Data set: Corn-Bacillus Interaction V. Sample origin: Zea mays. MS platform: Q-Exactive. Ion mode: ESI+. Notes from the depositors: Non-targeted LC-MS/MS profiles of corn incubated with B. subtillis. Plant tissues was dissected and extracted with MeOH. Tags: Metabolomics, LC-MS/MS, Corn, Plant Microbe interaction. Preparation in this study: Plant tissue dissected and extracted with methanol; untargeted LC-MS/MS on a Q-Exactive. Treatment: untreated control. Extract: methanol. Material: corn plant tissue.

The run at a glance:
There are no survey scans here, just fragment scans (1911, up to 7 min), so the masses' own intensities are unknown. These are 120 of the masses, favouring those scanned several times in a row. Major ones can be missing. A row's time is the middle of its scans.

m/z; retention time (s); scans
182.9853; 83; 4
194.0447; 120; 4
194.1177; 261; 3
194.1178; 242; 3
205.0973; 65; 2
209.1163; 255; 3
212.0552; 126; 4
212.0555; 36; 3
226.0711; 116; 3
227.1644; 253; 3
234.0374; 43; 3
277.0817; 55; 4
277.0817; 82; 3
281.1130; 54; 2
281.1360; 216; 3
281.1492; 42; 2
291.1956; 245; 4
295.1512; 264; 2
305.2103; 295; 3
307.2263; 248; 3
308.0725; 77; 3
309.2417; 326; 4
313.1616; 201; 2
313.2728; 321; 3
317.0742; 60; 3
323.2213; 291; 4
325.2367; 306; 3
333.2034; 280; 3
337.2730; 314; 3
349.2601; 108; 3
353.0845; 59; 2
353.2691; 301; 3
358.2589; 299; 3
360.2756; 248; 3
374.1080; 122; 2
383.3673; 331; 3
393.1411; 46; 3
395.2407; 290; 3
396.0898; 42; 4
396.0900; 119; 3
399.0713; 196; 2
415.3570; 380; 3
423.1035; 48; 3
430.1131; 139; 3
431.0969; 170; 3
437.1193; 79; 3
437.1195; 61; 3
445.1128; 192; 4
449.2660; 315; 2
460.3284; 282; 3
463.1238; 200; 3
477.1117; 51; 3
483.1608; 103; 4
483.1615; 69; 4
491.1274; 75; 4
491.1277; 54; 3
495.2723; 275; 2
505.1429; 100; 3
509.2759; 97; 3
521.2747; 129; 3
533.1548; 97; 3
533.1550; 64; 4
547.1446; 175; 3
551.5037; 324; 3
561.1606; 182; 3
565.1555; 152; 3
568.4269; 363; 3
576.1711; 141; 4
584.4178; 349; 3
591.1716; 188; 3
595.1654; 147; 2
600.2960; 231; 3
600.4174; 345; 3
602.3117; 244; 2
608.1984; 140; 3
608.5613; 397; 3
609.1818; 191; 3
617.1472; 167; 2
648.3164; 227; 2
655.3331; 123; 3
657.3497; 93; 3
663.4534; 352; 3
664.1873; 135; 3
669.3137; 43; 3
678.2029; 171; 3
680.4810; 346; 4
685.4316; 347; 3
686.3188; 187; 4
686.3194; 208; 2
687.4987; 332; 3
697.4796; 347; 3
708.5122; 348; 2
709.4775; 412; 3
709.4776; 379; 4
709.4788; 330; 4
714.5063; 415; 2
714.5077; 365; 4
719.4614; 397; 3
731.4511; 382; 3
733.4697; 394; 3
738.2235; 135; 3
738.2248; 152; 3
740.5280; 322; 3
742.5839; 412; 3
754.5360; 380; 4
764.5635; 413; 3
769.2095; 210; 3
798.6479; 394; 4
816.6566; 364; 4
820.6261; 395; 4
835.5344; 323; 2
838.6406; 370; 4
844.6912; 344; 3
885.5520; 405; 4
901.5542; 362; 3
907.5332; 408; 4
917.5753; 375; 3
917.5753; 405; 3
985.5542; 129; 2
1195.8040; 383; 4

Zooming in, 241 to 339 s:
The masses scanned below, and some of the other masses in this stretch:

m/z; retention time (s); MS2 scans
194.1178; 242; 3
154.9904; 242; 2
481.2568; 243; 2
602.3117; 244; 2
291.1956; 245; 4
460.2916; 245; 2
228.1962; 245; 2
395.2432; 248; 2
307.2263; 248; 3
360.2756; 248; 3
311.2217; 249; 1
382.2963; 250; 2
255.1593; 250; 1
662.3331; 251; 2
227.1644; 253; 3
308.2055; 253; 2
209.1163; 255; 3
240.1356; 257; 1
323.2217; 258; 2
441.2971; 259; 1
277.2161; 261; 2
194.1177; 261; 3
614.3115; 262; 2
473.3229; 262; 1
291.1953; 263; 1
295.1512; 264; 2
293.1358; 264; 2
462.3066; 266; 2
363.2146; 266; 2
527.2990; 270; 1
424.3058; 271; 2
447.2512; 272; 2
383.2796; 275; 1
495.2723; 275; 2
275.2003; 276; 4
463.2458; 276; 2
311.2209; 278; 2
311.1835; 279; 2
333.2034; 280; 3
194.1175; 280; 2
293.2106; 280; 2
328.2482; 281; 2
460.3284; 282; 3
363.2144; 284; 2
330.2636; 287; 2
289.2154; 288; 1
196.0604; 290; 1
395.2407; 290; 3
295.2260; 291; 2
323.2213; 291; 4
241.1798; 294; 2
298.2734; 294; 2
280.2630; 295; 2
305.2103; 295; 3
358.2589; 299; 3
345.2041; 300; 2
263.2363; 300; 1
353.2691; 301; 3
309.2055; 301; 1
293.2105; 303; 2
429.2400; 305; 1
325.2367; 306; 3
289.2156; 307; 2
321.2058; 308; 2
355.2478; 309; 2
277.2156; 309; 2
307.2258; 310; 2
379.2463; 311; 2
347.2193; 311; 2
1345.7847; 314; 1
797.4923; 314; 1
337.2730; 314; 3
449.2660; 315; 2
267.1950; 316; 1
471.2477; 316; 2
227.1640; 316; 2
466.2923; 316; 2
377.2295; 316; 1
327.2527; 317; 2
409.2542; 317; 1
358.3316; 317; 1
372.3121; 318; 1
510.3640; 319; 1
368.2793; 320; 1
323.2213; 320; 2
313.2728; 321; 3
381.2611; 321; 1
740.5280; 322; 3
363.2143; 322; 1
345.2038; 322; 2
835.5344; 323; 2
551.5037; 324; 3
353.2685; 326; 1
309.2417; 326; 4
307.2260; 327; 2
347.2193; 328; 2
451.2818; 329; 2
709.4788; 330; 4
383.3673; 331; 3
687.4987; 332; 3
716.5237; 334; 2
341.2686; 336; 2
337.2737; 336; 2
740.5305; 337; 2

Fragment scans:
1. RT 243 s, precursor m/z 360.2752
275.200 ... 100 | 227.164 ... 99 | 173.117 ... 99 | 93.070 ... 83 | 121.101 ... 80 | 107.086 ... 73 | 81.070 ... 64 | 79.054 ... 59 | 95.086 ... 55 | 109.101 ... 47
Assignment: C19H38NO5+; most likely C19H34O5 as [M+NH4]+. No structure assigned.
Peak assignments:
275.200 = C18H27O2+
227.164 = C13H23O3+ (C6H15NO2 lost)
173.117 = C9H17O3+ (C10H21NO2 lost)
121.101 = C9H13+
109.101 = C8H13+
107.086 = C8H11+
95.086 = C7H11+
93.070 = C7H9+
81.070 = C6H9+
79.054 = C6H7+

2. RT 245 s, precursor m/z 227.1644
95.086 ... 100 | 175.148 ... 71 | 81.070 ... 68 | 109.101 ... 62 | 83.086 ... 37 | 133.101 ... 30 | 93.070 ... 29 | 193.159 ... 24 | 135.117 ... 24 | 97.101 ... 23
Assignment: Composition C13H23O3+; not identified further.
Peak assignments:
135.117 = C10H15+ (C3H8O3 lost)
133.101 = C10H13+
109.101 = C8H13+ (C5H10O3 lost)
97.101 = C7H13+ (C6H10O3 lost)
95.086 = C7H11+ (C6H12O3 lost)
93.070 = C7H9+ (C6H14O3 lost)
83.086 = C6H11+ (C7H12O3 lost)
81.070 = C6H9+ (C7H14O3 lost)

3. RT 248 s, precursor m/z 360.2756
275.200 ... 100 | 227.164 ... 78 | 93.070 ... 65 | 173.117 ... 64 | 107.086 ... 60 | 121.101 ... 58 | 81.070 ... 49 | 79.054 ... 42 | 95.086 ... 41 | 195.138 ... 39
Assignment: C19H38NO5+; most likely C19H34O5 as [M+NH4]+. No structure assigned.
Peak assignments:
275.200 = C18H27O2+
227.164 = C13H23O3+ (C6H15NO2 lost)
195.138 = C12H19O2+
173.117 = C9H17O3+ (C10H21NO2 lost)
121.101 = C9H13+
107.086 = C8H11+
95.086 = C7H11+
93.070 = C7H9+
81.070 = C6H9+
79.054 = C6H7+

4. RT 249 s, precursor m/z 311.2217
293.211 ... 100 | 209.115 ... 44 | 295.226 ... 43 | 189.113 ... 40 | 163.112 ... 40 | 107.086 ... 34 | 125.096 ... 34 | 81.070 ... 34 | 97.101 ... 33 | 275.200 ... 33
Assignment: Composition C18H31O4+; not identified further.
Peak assignments:
293.211 = C18H29O3+ (H2O lost)
275.200 = C18H27O2+ (2 H2O lost)
189.113 = C9H17O4+ (C9H14 lost)
163.112 = C11H15O+ (C7H16O3 lost)
125.096 = C8H13O+ (C10H18O3 lost)
107.086 = C8H11+
97.101 = C7H13+
81.070 = C6H9+

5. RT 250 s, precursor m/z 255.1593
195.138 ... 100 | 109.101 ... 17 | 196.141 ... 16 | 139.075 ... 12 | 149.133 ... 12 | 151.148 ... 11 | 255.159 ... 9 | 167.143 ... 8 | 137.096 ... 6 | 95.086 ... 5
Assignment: C14H23O4+; most likely C14H22O4 as [M+H]+. No structure assigned.
Peak assignments:
255.159 = precursor
195.138 = C12H19O2+ (C2H4O2 lost)
167.143 = C11H19O+ (C3H4O3 lost)
151.148 = C11H19+ (C3H4O4 lost)
149.133 = C11H17+ (C3H6O4 lost)
139.075 = C8H11O2+ (C6H12O2 lost)
137.096 = C9H13O+ (C5H10O3 lost)
109.101 = C8H13+ (C6H10O4 lost)
95.086 = C7H11+ (C7H12O4 lost)

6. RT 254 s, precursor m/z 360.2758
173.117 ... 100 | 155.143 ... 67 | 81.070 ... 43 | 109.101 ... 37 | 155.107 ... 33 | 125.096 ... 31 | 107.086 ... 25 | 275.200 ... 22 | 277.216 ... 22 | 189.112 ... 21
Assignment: C19H38NO5+; most likely C19H34O5 as [M+NH4]+. No structure assigned. Class: Fatty Acyls.
Peak assignments:
277.216 = C18H29O2+
275.200 = C18H27O2+
189.112 = C9H17O4+ (C10H21NO lost)
173.117 = C9H17O3+ (C10H21NO2 lost)
155.143 = C10H19O+
155.107 = C9H15O2+
125.096 = C8H13O+
109.101 = C8H13+
107.086 = C8H11+
81.070 = C6H9+

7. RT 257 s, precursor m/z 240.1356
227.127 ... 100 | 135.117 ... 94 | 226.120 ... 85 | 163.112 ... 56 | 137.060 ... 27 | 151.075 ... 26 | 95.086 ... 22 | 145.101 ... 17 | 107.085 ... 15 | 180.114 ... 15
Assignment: Precursor loses C2H4O2 to 180.114. Fragments with one fitting formula: 163.112 C11H15O+, 145.101 C11H13+, 135.117 C10H15+, 107.085 C8H11+, 95.086 C7H11+.

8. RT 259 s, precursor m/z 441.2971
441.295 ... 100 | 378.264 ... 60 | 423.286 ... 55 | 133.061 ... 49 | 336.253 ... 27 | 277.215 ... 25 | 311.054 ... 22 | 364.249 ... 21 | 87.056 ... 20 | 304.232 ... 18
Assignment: Tentative formulas, best first: C23H41N2O6+ 0.25. Precursor loses H2O to 423.286. Fragments with one fitting formula: 87.056 C3H7N2O+.

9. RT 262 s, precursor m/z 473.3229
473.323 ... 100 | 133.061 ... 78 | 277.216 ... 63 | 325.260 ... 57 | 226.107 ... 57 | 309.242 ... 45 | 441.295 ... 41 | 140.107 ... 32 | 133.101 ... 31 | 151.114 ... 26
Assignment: Tentative formulas, best first: C24H45N2O7+ 0.08. Fragments with one fitting formula: 133.101 C10H13+.

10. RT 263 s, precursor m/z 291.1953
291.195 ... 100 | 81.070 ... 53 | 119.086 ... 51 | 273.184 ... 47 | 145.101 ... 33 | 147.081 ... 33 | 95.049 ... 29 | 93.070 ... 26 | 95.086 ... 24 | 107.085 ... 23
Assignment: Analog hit: FA 18:2;O3 | [M+H-2H2O]+ | delta -2.0157 | -H2. Ion formula C18H27O3+. The link is tentative.
Peak assignments:
291.195 = precursor
273.184 = C18H25O2+ (H2O lost)
147.081 = C10H11O+ (C8H16O2 lost)
145.101 = C11H13+ (C7H14O3 lost)
119.086 = C9H11+ (C9H16O3 lost)
107.085 = C8H11+ (C10H16O3 lost)
95.086 = C7H11+ (C11H16O3 lost)
95.049 = C6H7O+ (C12H20O2 lost)
93.070 = C7H9+ (C11H18O3 lost)
81.070 = C6H9+

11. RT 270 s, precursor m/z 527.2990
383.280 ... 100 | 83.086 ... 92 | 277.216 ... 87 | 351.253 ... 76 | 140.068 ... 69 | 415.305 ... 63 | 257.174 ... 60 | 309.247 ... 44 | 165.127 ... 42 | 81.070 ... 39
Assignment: Fragments with one fitting formula: 81.070 C6H9+.

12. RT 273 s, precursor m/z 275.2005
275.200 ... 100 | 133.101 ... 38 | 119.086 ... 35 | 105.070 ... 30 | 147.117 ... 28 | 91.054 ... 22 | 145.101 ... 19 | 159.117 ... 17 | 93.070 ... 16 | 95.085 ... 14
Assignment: Composition C18H27O2+; not identified further.
Peak assignments:
275.200 = precursor
159.117 = C12H15+ (C6H12O2 lost)
147.117 = C11H15+ (C7H12O2 lost)
145.101 = C11H13+ (C7H14O2 lost)
133.101 = C10H13+ (C8H14O2 lost)
119.086 = C9H11+ (C9H16O2 lost)
105.070 = C8H9+ (C10H18O2 lost)
95.085 = C7H11+ (C11H16O2 lost)
93.070 = C7H9+ (C11H18O2 lost)
91.054 = C7H7+ (C11H20O2 lost)

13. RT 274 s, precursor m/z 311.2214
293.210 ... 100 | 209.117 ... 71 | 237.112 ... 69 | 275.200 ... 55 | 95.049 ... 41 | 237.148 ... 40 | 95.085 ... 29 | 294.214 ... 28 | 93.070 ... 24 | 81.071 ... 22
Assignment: Composition C18H31O4+; not identified further.
Peak assignments:
293.210 = C18H29O3+ (H2O lost)
275.200 = C18H27O2+ (2 H2O lost)
237.148 = C14H21O3+ (C4H10O lost)
209.117 = C12H17O3+ (C6H14O lost)
95.085 = C7H11+
95.049 = C6H7O+
93.070 = C7H9+
81.071 = C6H9+

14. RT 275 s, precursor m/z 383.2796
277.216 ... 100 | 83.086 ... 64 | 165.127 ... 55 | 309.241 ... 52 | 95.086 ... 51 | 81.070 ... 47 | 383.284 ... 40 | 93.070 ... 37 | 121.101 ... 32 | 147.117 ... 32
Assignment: Composition C22H39O5+; not identified further.
Peak assignments:
309.241 = C19H33O3+ (C3H6O2 lost)
277.216 = C18H29O2+ (C4H10O3 lost)
165.127 = C11H17O+
147.117 = C11H15+
121.101 = C9H13+
95.086 = C7H11+
93.070 = C7H9+
83.086 = C6H11+
81.070 = C6H9+

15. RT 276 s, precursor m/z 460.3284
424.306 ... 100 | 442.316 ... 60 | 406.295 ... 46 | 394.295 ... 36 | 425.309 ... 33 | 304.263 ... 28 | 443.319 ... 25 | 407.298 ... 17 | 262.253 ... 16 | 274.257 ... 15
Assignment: Composition C24H46NO7+; not identified further.
Peak assignments:
442.316 = C24H44NO6+ (H2O lost)
424.306 = C24H42NO5+ (2 H2O lost)
406.295 = C24H40NO4+ (3 H2O lost)
394.295 = C23H40NO4+
262.253 = C18H32N+ (C6H14O7 lost)

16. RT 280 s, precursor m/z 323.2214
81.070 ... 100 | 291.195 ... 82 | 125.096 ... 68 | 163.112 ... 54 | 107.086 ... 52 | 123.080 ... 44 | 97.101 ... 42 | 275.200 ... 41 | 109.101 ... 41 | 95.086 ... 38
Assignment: Composition C19H31O4+; not identified further. Class: Fatty Acyls.
Peak assignments:
291.195 = C18H27O3+ (CH4O lost)
275.200 = C18H27O2+ (CH4O2 lost)
163.112 = C11H15O+ (C8H16O3 lost)
125.096 = C8H13O+ (C11H18O3 lost)
123.080 = C8H11O+
109.101 = C8H13+
107.086 = C8H11+
97.101 = C7H13+
95.086 = C7H11+
81.070 = C6H9+

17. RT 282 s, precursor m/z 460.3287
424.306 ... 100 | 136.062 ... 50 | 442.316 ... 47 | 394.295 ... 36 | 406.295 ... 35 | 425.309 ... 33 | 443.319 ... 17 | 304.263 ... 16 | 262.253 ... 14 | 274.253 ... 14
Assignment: Composition C24H46NO7+; not identified further.
Peak assignments:
442.316 = C24H44NO6+ (H2O lost)
424.306 = C24H42NO5+ (2 H2O lost)
406.295 = C24H40NO4+ (3 H2O lost)
394.295 = C23H40NO4+
262.253 = C18H32N+ (C6H14O7 lost)

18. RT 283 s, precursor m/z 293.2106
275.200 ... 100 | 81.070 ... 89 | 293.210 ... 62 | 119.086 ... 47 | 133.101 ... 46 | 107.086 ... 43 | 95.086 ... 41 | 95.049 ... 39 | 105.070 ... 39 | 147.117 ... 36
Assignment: Composition C18H29O3+; not identified further. Class: Fatty Acyls.
Peak assignments:
293.210 = precursor
275.200 = C18H27O2+ (H2O lost)
147.117 = C11H15+ (C7H14O3 lost)
133.101 = C10H13+ (C8H16O3 lost)
119.086 = C9H11+ (C9H18O3 lost)
107.086 = C8H11+ (C10H18O3 lost)
105.070 = C8H9+ (C10H20O3 lost)
95.086 = C7H11+ (C11H18O3 lost)
95.049 = C6H7O+ (C12H22O2 lost)
81.070 = C6H9+

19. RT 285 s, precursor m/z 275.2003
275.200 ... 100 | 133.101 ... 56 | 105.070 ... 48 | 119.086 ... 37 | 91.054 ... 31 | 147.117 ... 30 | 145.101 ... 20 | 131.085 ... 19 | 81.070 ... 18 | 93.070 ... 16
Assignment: Composition C18H27O2+; not identified further. Class: Fatty Acyls.
Peak assignments:
275.200 = precursor
147.117 = C11H15+ (C7H12O2 lost)
145.101 = C11H13+ (C7H14O2 lost)
133.101 = C10H13+ (C8H14O2 lost)
131.085 = C10H11+ (C8H16O2 lost)
119.086 = C9H11+ (C9H16O2 lost)
105.070 = C8H9+ (C10H18O2 lost)
93.070 = C7H9+ (C11H18O2 lost)
91.054 = C7H7+ (C11H20O2 lost)
81.070 = C6H9+ (C12H18O2 lost)

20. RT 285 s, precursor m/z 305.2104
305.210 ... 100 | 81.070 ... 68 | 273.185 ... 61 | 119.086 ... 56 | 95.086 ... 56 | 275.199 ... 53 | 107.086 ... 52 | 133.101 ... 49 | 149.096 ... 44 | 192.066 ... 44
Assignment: Composition C19H29O3+; not identified further.
Peak assignments:
305.210 = precursor
275.199 = C18H27O2+ (CH2O lost)
273.185 = C18H25O2+ (CH4O lost)
149.096 = C10H13O+ (C9H16O2 lost)
133.101 = C10H13+ (C9H16O3 lost)
119.086 = C9H11+ (C10H18O3 lost)
107.086 = C8H11+ (C11H18O3 lost)
95.086 = C7H11+
81.070 = C6H9+

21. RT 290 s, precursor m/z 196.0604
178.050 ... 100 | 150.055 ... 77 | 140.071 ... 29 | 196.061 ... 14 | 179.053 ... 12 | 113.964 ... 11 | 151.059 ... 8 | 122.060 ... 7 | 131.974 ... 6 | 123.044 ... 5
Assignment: C9H10NO4+; most likely C9H9NO4 as [M+H]+. No structure assigned.
Structure candidates for C9H9NO4 [M+H]+, most likely first:
2-Hydroxy-7-methoxy-2H-1,4-benzoxazin-3(4H)-one, COc1ccc2c(c1)OC(O)C(=O)N2: 42%
none of these: 58%
Peak assignments:
196.061 = precursor
178.050 = C9H8NO3+ (H2O lost)
150.055 = C8H8NO2+ (CH2O2 lost)
140.071 = C7H10NO2+ (C2O2 lost)
123.044 = C7H7O2+ (C2H3NO2 lost)
122.060 = C7H8NO+ (C2H2O3 lost)

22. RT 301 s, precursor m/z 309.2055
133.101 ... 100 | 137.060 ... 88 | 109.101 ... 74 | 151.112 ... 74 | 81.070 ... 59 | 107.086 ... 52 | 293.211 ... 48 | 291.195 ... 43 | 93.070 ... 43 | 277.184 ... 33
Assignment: Composition C18H29O4+; not identified further.
Peak assignments:
291.195 = C18H27O3+ (H2O lost)
151.112 = C10H15O+ (C8H14O3 lost)
137.060 = C8H9O2+ (C10H20O2 lost)
133.101 = C10H13+ (C8H16O4 lost)
109.101 = C8H13+
107.086 = C8H11+
93.070 = C7H9+
81.070 = C6H9+

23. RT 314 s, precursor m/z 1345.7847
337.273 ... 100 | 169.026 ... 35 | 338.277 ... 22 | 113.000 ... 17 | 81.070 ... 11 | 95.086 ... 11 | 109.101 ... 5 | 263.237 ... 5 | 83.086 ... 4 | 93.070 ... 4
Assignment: Fragments with one fitting formula: 109.101 C8H13+, 95.086 C7H11+, 81.070 C6H9+.

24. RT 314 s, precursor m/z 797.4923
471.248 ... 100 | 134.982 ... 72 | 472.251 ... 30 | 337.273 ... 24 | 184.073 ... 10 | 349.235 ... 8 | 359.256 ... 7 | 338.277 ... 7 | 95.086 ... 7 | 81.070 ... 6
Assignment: Ion formula probably C36H79O14P2+. Another ion of the same compound would help confirm this.

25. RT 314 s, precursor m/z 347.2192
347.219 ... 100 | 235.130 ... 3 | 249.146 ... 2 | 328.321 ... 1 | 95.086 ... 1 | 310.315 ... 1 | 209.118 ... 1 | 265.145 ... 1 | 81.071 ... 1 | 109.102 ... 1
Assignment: C19H32NaO4+; most likely C19H32O4 as [M+Na]+. No structure assigned.
Peak assignments:
347.219 = precursor
249.146 = C13H22NaO3+ (C6H10O lost)
235.130 = C12H20NaO3+ (C7H12O lost)
209.118 = C12H17O3+ (C7H15NaO lost)
95.086 = C7H11+
81.071 = C6H9+

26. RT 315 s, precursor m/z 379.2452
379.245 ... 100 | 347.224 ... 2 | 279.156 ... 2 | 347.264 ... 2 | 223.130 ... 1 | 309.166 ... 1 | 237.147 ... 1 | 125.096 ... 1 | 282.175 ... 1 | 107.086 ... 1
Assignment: C20H36NaO5+; most likely C20H36O5 as [M+Na]+. No structure assigned. A better scan would help confirm this.
Peak assignments:
379.245 = precursor
309.166 = C15H26NaO5+ (C5H10 lost)
279.156 = C14H24NaO4+ (C6H12O lost)
237.147 = C12H22NaO3+ (C8H14O2 lost)
223.130 = C11H20NaO3+ (C9H16O2 lost)
125.096 = C8H13O+
107.086 = C8H11+

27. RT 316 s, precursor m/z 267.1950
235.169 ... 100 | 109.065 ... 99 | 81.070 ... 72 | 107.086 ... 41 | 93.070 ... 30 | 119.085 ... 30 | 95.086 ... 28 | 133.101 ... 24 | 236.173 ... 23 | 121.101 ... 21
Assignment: Tentatively the lipid FA 15:3;O methyl ester (C16H26O3, [M+H]+).
Peak assignments:
235.169 = C15H23O2+ (CH4O lost)
133.101 = C10H13+ (C6H14O3 lost)
121.101 = C9H13+ (C7H14O3 lost)
119.085 = C9H11+ (C7H16O3 lost)
109.065 = C7H9O+ (C9H18O2 lost)
107.086 = C8H11+ (C8H16O3 lost)
95.086 = C7H11+ (C9H16O3 lost)
93.070 = C7H9+ (C9H18O3 lost)
81.070 = C6H9+ (C10H18O3 lost)

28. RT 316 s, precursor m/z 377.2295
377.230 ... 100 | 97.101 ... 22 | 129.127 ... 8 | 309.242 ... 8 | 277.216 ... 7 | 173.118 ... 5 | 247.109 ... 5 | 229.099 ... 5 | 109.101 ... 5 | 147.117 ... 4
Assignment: C20H34NaO5+; most likely C20H34O5 as [M+Na]+. No structure assigned.
Structure candidates for C20H34O5 [M+Na]+, most likely first:
alprostadil, CCCCCC(O)C=CC1C(O)CC(=O)C1CCCCCCC(=O)O: 14%
none of these: 86%
Peak assignments:
377.230 = precursor
277.216 = C18H29O2+ (C2H5NaO3 lost)
173.118 = C9H17O3+
147.117 = C11H15+
129.127 = C8H17O+
109.101 = C8H13+
97.101 = C7H13+

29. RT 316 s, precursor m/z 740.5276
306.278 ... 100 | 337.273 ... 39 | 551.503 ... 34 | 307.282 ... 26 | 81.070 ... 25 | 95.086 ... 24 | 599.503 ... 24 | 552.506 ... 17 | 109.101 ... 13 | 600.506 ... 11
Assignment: Fragments with one fitting formula: 109.101 C8H13+, 95.086 C7H11+, 81.070 C6H9+.

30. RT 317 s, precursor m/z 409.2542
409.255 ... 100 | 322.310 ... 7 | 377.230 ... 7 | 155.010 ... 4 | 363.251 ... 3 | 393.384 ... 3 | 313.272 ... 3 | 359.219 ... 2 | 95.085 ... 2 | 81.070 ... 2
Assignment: Ion formula probably C21H38NaO6+. A better scan would help confirm this.
Peak assignments:
409.255 = precursor
377.230 = C20H34NaO5+ (CH4O lost)
363.251 = C20H36NaO4+ (CH2O2 lost)
313.272 = C19H37O3+ (C2HNaO3 lost)
95.085 = C7H11+
81.070 = C6H9+

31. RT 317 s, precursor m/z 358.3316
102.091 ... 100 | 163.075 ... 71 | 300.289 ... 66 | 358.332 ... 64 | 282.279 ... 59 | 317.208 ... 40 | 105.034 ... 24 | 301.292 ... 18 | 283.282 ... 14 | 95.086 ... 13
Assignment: C21H44NO3+; most likely C21H43NO3 as [M+H]+. No structure assigned.
Peak assignments:
358.332 = precursor
300.289 = C18H38NO2+ (C3H6O lost)
282.279 = C18H36NO+ (C3H8O2 lost)
102.091 = C5H12NO+
95.086 = C7H11+

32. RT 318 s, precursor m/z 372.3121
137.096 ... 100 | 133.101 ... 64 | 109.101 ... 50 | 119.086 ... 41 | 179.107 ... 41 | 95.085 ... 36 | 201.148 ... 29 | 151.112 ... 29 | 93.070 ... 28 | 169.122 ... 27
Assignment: Ion formula probably C21H42NO4+.
Peak assignments:
201.148 = C11H21O3+ (C10H21NO lost)
179.107 = C11H15O2+
169.122 = C10H17O2+
151.112 = C10H15O+
137.096 = C9H13O+
133.101 = C10H13+
119.086 = C9H11+
109.101 = C8H13+
95.085 = C7H11+
93.070 = C7H9+

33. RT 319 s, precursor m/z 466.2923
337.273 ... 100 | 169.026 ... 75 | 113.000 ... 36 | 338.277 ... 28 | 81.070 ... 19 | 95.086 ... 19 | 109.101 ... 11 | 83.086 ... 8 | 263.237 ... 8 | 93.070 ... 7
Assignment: Tentatively CCCCCC=CCC=CCCCCCCCC(=O)OCC(O)COP(=O)(O)OC or a related isomer (C22H41O7P, [M+NH4]+).
Peak assignments:
337.273 = C21H37O3+
263.237 = C18H31O+
169.026 = C4H10O5P+
113.000 = CH6O4P+
109.101 = C8H13+
95.086 = C7H11+
93.070 = C7H9+
83.086 = C6H11+
81.070 = C6H9+

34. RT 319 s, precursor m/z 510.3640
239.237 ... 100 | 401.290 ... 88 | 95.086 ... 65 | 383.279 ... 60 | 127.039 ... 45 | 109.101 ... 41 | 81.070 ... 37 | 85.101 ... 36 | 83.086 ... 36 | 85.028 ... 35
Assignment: Tentatively CCCCCCCCCCCCCCCC(=O)OCC1OC(OCC(O)CO)C(O)C(O)C1O or a related isomer (C25H48O9, [M+NH4]+).
Structure candidates for C25H48O9 [M+NH4]+, most likely first:
CCCCCCCCCCCCCCCC(=O)OCC1OC(OCC(O)CO)C(O)C(O)C1O: 23%
none of these: 77%
Peak assignments:
401.290 = C22H41O6+
383.279 = C22H39O5+
239.237 = C16H31O+
127.039 = C6H7O3+
109.101 = C8H13+
95.086 = C7H11+
85.101 = C6H13+
85.028 = C4H5O2+
83.086 = C6H11+
81.070 = C6H9+

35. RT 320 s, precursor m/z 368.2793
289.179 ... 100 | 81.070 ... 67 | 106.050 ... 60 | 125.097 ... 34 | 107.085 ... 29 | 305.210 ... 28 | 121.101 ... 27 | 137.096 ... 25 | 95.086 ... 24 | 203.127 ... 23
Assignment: Ion formula probably C21H38NO4+.
Peak assignments:
305.210 = C19H29O3+
203.127 = C10H19O4+ (C11H19N lost)
137.096 = C9H13O+
121.101 = C9H13+
107.085 = C8H11+
106.050 = C3H8NO3+
95.086 = C7H11+
81.070 = C6H9+

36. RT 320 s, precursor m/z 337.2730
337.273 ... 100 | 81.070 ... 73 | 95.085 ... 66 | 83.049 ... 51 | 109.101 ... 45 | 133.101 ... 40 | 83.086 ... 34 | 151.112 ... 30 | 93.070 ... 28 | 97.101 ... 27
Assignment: Tentatively the lipid MG 18:2 (C21H38O4, [M+H-H2O]+).
Peak assignments:
337.273 = precursor
151.112 = C10H15O+ (C11H22O2 lost)
133.101 = C10H13+
109.101 = C8H13+
97.101 = C7H13+
95.085 = C7H11+
93.070 = C7H9+
83.086 = C6H11+
83.049 = C5H7O+
81.070 = C6H9+

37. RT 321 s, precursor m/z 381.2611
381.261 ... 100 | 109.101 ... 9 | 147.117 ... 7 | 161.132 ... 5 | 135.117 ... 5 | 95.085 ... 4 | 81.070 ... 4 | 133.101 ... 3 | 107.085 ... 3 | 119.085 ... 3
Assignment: Fragments with one fitting formula: 161.132 C12H17+, 147.117 C11H15+, 135.117 C10H15+, 133.101 C10H13+, 119.085 C9H11+, 109.101 C8H13+, 107.085 C8H11+, 95.085 C7H11+, 81.070 C6H9+.

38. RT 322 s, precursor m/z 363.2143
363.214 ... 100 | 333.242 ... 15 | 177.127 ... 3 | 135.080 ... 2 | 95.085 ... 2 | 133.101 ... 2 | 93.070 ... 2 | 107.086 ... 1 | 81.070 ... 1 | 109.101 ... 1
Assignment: C19H32NaO5+; most likely C19H32O5 as [M+Na]+. No structure assigned.

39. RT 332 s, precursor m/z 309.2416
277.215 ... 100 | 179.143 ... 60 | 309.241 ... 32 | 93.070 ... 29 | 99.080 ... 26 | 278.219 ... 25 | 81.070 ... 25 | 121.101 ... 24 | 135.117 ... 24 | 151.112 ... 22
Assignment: Composition C19H33O3+; not identified further. Class: Fatty Acyls.
Peak assignments:
309.241 = precursor
277.215 = C18H29O2+ (CH4O lost)
179.143 = C12H19O+ (C7H14O2 lost)
151.112 = C10H15O+ (C9H18O2 lost)
135.117 = C10H15+ (C9H18O3 lost)
121.101 = C9H13+ (C10H20O3 lost)
99.080 = C6H11O+
93.070 = C7H9+
81.070 = C6H9+

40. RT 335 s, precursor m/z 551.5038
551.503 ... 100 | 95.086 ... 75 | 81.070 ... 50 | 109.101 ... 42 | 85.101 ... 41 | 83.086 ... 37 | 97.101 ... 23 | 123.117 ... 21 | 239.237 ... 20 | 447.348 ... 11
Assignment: Composition C35H67O4+; not identified further. Class: Glycerolipids.
Peak assignments:
551.503 = precursor
239.237 = C16H31O+
123.117 = C9H15+
109.101 = C8H13+
97.101 = C7H13+
95.086 = C7H11+
85.101 = C6H13+
83.086 = C6H11+
81.070 = C6H9+

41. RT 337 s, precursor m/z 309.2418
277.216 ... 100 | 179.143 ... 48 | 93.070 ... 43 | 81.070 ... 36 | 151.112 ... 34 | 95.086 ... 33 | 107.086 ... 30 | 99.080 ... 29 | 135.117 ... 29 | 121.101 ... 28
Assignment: Composition C19H33O3+; not identified further. Class: Fatty Acyls.
Peak assignments:
277.216 = C18H29O2+ (CH4O lost)
179.143 = C12H19O+ (C7H14O2 lost)
151.112 = C10H15O+ (C9H18O2 lost)
135.117 = C10H15+ (C9H18O3 lost)
121.101 = C9H13+ (C10H20O3 lost)
107.086 = C8H11+
99.080 = C6H11O+
95.086 = C7H11+
93.070 = C7H9+
81.070 = C6H9+

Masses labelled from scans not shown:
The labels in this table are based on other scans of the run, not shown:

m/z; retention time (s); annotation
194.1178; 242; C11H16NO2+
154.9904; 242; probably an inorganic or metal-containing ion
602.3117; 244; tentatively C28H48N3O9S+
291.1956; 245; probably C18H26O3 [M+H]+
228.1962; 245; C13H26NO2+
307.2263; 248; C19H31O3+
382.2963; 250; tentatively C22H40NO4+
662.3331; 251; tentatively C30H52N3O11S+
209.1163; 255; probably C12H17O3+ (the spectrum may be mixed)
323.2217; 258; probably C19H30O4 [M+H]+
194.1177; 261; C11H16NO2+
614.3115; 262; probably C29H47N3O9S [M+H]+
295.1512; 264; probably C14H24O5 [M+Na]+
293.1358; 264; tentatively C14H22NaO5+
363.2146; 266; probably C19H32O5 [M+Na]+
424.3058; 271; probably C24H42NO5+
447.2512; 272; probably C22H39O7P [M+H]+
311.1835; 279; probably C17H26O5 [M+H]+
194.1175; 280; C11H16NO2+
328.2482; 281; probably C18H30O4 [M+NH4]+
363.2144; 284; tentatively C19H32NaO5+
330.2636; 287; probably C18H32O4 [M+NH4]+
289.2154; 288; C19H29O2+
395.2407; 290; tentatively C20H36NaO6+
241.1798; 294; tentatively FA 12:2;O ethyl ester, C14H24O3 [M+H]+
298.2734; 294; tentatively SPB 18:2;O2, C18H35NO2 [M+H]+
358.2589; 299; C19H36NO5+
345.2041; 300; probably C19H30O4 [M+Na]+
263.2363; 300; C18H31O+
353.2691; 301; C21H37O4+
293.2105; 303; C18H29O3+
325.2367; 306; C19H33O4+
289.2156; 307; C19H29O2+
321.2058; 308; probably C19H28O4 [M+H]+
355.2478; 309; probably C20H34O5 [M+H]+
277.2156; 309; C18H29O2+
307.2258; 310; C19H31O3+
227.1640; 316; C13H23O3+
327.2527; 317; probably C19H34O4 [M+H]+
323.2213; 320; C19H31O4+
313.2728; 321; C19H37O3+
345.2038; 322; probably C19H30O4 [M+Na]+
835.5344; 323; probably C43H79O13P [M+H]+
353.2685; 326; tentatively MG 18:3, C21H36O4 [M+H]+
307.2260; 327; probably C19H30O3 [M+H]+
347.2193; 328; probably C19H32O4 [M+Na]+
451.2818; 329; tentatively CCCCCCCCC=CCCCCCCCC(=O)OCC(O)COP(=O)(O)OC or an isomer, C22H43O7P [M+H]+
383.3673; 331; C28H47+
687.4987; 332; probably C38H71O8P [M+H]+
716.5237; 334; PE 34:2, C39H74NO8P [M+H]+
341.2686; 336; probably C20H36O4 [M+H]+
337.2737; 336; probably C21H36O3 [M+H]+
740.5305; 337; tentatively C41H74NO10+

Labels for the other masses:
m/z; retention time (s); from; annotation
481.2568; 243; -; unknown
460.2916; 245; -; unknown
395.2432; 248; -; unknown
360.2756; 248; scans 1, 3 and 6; probably C19H34O5 [M+NH4]+
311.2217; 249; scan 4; C18H31O4+
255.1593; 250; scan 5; probably C14H22O4 [M+H]+
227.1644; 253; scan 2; C13H23O3+
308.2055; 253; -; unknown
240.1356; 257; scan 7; unknown
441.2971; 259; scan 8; unknown
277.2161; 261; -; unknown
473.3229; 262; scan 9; unknown
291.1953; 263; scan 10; C18H27O3+
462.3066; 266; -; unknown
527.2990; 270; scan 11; unknown
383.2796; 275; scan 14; C22H39O5+
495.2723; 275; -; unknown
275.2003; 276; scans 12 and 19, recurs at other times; C18H27O2+ (perhaps background, or a peak's tail)
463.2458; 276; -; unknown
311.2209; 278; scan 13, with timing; probably [M+H]+ of the molecule that gives 328.2482 (C18H30O4)
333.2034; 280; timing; probably [M+Na]+ of the molecule that gives 328.2482 (C18H30O4)
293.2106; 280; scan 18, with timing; probably [M+H-H2O]+ of the molecule that gives 328.2482 (C18H30O4)
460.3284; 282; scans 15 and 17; C24H46NO7+
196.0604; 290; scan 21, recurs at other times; probably C9H9NO4 [M+H]+ (perhaps background, or a peak's tail)
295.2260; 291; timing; probably [M+H-H2O]+ of the molecule that gives 330.2636 (C18H32O4)
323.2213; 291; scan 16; C19H31O4+
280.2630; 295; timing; probably [M+H-H2O]+ of the molecule that gives 298.2734 (tentatively SPB 18:2;O2)
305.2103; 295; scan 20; C19H29O3+
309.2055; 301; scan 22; C18H29O4+
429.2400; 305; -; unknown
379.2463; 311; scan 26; probably C20H36O5 [M+Na]+
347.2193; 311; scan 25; probably C19H32O4 [M+Na]+
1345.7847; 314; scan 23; unknown
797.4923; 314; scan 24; tentatively C36H79O14P2+
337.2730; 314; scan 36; tentatively MG 18:2, C21H38O4 [M+H-H2O]+
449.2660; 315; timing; probably [M+H]+ of the molecule that gives 466.2923 (tentatively CCCCCC=CCC=CCCCCCCCC(=O)OCC(O)COP(=O)(O)OC or an isomer)
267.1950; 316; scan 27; tentatively FA 15:3;O methyl ester, C16H26O3 [M+H]+
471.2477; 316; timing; probably [M+Na]+ of the molecule that gives 466.2923 (tentatively CCCCCC=CCC=CCCCCCCCC(=O)OCC(O)COP(=O)(O)OC or an isomer)
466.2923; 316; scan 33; tentatively CCCCCC=CCC=CCCCCCCCC(=O)OCC(O)COP(=O)(O)OC or an isomer, C22H41O7P [M+NH4]+
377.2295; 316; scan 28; probably C20H34O5 [M+Na]+
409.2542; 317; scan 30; tentatively C21H38NaO6+
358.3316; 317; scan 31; probably C21H43NO3 [M+H]+
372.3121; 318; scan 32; tentatively C21H42NO4+
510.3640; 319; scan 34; tentatively CCCCCCCCCCCCCCCC(=O)OCC1OC(OCC(O)CO)C(O)C(O)C1O or an isomer, C25H48O9 [M+NH4]+
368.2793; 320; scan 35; tentatively C21H38NO4+
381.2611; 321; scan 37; unknown
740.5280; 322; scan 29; unknown
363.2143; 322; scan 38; probably C19H32O5 [M+Na]+
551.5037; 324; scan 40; C35H67O4+
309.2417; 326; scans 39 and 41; C19H33O3+
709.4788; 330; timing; probably [M+Na]+ of the molecule that gives 687.4987 (C38H71O8P)

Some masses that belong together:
- At 281 s, 4 masses probably come from one molecule, C18H30O4: 328.2482 [M+NH4]+, 311.2209 [M+H]+, 333.2034 [M+Na]+ and 293.2106 [M+H-H2O]+.
- At 287 s, 2 masses probably come from one molecule, C18H32O4: 330.2636 [M+NH4]+ and 295.2260 [M+H-H2O]+.
- At 294 s, 2 masses probably come from one molecule, tentatively SPB 18:2;O2 (C18H35NO2): 298.2734 [M+H]+ and 280.2630 [M+H-H2O]+.
- At 316 s, 3 masses probably come from one molecule, tentatively CCCCCC=CCC=CCCCCCCCC(=O)OCC(O)COP(=O)(O)OC or an isomer (C22H41O7P): 466.2923 [M+NH4]+, 449.2660 [M+H]+ and 471.2477 [M+Na]+.
- At 332 s, 2 masses probably come from one molecule, C38H71O8P: 687.4987 [M+H]+ and 709.4788 [M+Na]+.